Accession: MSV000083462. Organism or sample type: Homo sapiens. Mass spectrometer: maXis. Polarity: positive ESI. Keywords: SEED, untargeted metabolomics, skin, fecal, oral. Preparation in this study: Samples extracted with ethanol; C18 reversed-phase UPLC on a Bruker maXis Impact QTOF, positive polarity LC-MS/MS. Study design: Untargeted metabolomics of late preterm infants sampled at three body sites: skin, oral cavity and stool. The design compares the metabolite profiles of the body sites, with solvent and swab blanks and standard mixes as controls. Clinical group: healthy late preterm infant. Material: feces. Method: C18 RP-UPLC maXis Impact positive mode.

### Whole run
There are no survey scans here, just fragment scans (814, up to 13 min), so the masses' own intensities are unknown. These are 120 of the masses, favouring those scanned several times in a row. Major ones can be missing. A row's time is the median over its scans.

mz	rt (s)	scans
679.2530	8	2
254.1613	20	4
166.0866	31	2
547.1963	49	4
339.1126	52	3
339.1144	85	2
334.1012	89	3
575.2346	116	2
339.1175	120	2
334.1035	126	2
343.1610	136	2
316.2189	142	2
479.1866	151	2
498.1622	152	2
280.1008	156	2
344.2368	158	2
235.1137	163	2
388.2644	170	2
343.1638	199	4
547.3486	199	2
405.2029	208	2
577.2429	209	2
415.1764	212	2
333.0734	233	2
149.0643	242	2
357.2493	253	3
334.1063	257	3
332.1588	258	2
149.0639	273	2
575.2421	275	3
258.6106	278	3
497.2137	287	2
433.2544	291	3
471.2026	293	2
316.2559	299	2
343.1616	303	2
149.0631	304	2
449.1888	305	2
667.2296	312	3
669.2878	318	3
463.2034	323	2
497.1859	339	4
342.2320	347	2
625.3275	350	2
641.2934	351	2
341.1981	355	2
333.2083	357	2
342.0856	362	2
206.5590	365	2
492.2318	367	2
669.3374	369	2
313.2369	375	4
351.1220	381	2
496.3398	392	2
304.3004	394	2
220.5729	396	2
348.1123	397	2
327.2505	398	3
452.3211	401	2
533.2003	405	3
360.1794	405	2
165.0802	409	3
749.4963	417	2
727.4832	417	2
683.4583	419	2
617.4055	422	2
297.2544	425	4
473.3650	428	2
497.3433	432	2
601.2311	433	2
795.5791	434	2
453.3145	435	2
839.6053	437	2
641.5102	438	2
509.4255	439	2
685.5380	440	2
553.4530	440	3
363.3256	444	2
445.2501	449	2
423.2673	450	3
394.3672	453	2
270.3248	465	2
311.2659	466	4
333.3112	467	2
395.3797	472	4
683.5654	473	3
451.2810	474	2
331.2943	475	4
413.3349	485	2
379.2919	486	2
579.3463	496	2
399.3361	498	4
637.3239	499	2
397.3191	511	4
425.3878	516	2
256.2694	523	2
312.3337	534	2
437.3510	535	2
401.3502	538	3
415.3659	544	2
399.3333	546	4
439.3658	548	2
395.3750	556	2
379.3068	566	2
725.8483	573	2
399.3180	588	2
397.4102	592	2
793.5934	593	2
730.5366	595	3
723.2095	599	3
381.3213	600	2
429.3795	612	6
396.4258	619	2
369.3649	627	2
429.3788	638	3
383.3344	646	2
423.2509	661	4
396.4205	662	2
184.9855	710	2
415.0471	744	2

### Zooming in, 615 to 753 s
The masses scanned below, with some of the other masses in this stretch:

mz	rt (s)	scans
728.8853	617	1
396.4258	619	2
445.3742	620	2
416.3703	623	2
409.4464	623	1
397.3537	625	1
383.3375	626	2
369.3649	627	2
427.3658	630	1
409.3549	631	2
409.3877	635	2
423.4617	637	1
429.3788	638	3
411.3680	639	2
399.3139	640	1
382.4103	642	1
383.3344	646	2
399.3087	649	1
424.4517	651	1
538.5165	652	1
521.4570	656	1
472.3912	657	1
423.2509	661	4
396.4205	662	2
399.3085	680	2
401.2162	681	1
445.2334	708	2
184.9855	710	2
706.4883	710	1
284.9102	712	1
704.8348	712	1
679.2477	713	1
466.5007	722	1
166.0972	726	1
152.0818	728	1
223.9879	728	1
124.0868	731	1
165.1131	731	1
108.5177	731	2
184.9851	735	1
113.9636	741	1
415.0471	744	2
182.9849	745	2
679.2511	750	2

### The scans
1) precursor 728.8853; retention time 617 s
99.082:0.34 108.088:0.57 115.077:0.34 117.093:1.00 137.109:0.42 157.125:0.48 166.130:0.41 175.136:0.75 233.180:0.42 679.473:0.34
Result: Low-mass fragments fit 137.109 C8H13N2+, 99.082 C6H11O+. Formula: undetermined. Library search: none.

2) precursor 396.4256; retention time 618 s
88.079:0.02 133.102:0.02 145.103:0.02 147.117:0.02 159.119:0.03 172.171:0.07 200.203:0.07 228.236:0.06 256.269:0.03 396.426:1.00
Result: Formula: undetermined. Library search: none.

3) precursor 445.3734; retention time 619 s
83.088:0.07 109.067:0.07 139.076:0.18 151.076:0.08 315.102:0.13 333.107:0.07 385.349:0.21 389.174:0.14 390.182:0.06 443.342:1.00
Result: Mass differences fit C2H4O2 to 385.349. Low-mass fragments fit 109.067 C7H9O+. Formula: undetermined. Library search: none.

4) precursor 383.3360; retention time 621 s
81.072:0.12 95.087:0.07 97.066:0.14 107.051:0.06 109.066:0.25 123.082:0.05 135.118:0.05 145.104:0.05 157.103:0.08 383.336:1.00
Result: Tentatively Cholest-4,6-Dien-3-One, CC(C)CCCC(C)C1CCC2C3C=CC4=CC(=O)CCC4(C)C3CCC12C (C27H42O, [M+H]+).
Peaks: 81.072 C6H9+ | 95.087 C7H11+ | 97.066 C6H9O+ | 107.051 C7H7O+ | 109.066 C7H9O+ | 123.082 C8H11O+ | 135.118 C10H15+ | 157.103 C12H13+
Ranked candidates for C27H42O [M+H]+: Cholest-4,6-Dien-3-One, CC(C)CCCC(C)C1CCC2C3C=CC4=CC(=O)CCC4(C)C3CCC12C, p=63% | other, p=37%

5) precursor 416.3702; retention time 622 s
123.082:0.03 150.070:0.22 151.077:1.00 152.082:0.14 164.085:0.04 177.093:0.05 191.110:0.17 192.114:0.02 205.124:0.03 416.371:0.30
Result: Candidate ion formulas, none certain: C24H50NO4+, score 0.10. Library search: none.

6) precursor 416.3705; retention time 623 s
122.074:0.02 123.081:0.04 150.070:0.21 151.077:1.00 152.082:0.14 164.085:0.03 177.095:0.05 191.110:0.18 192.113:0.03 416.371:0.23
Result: Candidate ion formulas, none certain: C24H50NO4+, score 0.14. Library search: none.

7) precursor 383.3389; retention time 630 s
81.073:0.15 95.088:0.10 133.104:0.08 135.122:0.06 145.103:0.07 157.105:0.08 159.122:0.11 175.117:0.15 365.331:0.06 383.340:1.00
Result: Mass differences fit H2O to 365.331. Formula: undetermined. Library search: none.

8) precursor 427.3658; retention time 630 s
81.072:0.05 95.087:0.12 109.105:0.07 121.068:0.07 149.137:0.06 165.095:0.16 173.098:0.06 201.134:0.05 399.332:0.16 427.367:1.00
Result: Mass differences fit C2H4 to 399.332. Low-mass fragments fit 95.087 C7H11+. Formula: undetermined. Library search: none.

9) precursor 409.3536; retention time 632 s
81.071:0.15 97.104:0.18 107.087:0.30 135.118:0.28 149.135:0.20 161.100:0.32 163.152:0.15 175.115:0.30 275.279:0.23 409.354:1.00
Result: Low-mass fragments fit 149.135 C11H17+, 135.118 C10H15+, 107.087 C8H11+, 81.071 C6H9+. Formula: undetermined. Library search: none.

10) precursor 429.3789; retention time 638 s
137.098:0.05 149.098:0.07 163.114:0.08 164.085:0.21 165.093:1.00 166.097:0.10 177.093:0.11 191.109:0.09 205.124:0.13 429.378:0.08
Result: Ion formula probably C29H49O2+. Class: Prenol lipids.
Peaks: 137.098 C9H13O+ | 149.098 C10H13O+ | 163.114 C11H15O+ | 165.093 C10H13O2+ | 177.093 C11H13O2+ | 191.109 C12H15O2+ | 205.124 C13H17O2+ | 429.378 precursor
Ranked candidates for C29H48O2 [M+H]+: C=C(C)CCCC(C)CCCC(C)CCCC1(C)CCc2c(C)c(O)c(C)c(C)c2O1, p=24% | other, p=76%

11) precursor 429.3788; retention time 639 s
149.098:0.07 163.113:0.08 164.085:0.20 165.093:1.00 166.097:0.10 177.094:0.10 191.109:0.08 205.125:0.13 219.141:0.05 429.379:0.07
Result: Ion C29H49O2+, likely [M+H]+ of C29H48O2; structure open. Class: Prenol lipids.
Peaks: 163.113 C11H15O+ | 165.093 C10H13O2+ | 191.109 C12H15O2+ | 205.125 C13H17O2+ | 219.141 C14H19O2+

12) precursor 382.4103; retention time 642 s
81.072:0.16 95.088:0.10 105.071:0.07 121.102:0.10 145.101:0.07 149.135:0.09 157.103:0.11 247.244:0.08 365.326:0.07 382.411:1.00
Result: Low-mass fragments fit 121.102 C9H13+, 81.072 C6H9+. Formula: undetermined. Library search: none.

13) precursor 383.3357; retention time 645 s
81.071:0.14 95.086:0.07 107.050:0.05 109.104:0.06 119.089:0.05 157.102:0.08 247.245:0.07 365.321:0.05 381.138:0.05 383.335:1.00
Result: Composition C27H43O+; not identified further. A better scan would help confirm this.
Peaks: 81.071 C6H9+ | 95.086 C7H11+ | 107.050 C7H7O+ | 157.102 C12H13+ | 247.245 C18H31+ | 365.321 C27H41+ (H2O lost) | 383.335 precursor
Ranked candidates: alfacalcidol, C=C1C(=CC=C2CCCC3(C)C2CCC3C(C)CCCC(C)C)CC(O)CC1O as [M+H-H2O]+, p=23% | CC(C)CCCC(C)C1CCC2C3=CC=C4CC(O)C=CC4(C)C3CCC21C as [M+H]+, p=9% | 3,5-cholestadien-7-one, CC(C)CCCC(C)C1CCC2C3C(=O)C=C4C=CCCC4(C)C3CCC12C as [M+H]+, p=8% | C=C1CCC(O)CC1=CC(O)=C1CCCC2(C)C1CCC2C(C)CCCC(C)C as [M+H-H2O]+, p=3% | other, p=57%

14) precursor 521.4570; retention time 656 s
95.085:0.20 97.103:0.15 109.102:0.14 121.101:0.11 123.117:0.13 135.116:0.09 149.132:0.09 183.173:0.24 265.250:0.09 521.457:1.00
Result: Candidate ion formulas, none certain: C33H61O4+, score 0.79. Assuming C33H61O4+: fragment formulas: 265.250 C18H33O+, 183.173 C12H23O+, 149.132 C11H17+, 135.116 C10H15+, 123.117 C9H15+, 121.101 C9H13+, 109.102 C8H13+, 97.103 C7H13+, 95.085 C7H11+. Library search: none.

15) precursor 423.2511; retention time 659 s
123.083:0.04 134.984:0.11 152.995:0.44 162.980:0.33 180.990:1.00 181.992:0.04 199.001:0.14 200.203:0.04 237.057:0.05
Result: Tentatively dibutyl 2-dibutoxyphosphorylbutanedioate, CCCCOC(=O)CC(C(=O)OCCCC)P(=O)(OCCCC)OCCCC (C20H39O7P, [M+H]+). A better scan would help confirm this.
Peaks: 134.984 C3H4O4P+ | 152.995 C3H6O5P+ | 162.980 C4H4O5P+ | 180.990 C4H6O6P+
Ranked candidates for C20H39O7P [M+H]+: dibutyl 2-dibutoxyphosphorylbutanedioate, CCCCOC(=O)CC(C(=O)OCCCC)P(=O)(OCCCC)OCCCC, p=58% | other, p=42%

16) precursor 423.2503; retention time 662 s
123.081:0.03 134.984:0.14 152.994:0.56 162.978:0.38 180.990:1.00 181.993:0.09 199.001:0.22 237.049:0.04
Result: Tentatively dibutyl 2-dibutoxyphosphorylbutanedioate, CCCCOC(=O)CC(C(=O)OCCCC)P(=O)(OCCCC)OCCCC (C20H39O7P, [M+H]+). A better scan would help confirm this.
Peaks: 134.984 C3H4O4P+ | 152.994 C3H6O5P+ | 162.978 C4H4O5P+ | 180.990 C4H6O6P+
Ranked candidates for C20H39O7P [M+H]+: dibutyl 2-dibutoxyphosphorylbutanedioate, CCCCOC(=O)CC(C(=O)OCCCC)P(=O)(OCCCC)OCCCC, p=56% | other, p=44%

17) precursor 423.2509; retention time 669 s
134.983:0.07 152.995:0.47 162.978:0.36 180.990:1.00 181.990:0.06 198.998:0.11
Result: Tentatively dibutyl 2-dibutoxyphosphorylbutanedioate, CCCCOC(=O)CC(C(=O)OCCCC)P(=O)(OCCCC)OCCCC (C20H39O7P, [M+H]+). Class: Organic phosphonic acids and derivatives.
Peaks: 134.983 C3H4O4P+ | 152.995 C3H6O5P+ | 162.978 C4H4O5P+ | 180.990 C4H6O6P+
Ranked candidates for C20H39O7P [M+H]+: dibutyl 2-dibutoxyphosphorylbutanedioate, CCCCOC(=O)CC(C(=O)OCCCC)P(=O)(OCCCC)OCCCC, p=64% | other, p=36%

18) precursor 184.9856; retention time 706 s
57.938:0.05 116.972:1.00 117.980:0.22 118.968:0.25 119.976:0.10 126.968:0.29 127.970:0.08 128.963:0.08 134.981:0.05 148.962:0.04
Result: Likely inorganic or metal-containing ion.

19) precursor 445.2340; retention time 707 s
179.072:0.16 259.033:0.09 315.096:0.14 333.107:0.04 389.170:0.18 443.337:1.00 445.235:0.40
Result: Ion formula probably C20H39NaO7P+.

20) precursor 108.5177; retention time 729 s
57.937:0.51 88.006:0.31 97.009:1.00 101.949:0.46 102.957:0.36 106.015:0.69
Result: Likely inorganic or metal-containing ion. A better scan would help confirm this.

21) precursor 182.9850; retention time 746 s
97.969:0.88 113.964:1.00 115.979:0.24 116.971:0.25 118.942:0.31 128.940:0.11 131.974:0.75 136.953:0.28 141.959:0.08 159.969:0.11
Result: Likely inorganic or metal-containing ion.

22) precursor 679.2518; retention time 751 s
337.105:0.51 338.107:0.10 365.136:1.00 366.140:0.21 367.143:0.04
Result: Candidate ion formulas, none certain: C40H39O10+, score 0.13. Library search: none.

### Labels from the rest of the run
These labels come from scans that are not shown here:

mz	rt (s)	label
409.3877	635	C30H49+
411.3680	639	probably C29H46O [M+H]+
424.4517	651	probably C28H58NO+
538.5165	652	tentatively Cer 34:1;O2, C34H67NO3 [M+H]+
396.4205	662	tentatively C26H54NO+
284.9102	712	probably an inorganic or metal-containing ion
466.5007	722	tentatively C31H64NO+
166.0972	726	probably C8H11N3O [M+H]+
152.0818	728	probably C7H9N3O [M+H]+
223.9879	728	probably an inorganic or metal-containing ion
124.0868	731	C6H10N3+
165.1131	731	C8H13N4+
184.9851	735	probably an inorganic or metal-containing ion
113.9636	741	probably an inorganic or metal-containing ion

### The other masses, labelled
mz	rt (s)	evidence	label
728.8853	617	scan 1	unknown
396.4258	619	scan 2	unknown
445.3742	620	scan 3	unknown
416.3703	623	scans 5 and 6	unknown
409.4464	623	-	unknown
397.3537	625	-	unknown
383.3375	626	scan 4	tentatively Cholest-4,6-Dien-3-One, C27H42O [M+H]+
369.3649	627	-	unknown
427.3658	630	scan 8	unknown
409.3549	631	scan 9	unknown
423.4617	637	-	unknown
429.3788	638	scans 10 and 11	probably C29H48O2 [M+H]+
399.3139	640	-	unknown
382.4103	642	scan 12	unknown
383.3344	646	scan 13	probably C27H43O+
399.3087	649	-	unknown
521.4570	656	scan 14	unknown
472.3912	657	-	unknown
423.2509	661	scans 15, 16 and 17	tentatively dibutyl 2-dibutoxyphosphorylbutanedioate, C20H39O7P [M+H]+, usually a lab contaminant
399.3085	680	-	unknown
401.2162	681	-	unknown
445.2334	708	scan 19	tentatively C20H39NaO7P+
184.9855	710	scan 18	probably an inorganic or metal-containing ion
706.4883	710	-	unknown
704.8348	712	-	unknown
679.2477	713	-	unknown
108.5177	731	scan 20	probably an inorganic or metal-containing ion
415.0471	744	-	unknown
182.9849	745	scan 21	probably an inorganic or metal-containing ion
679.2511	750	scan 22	unknown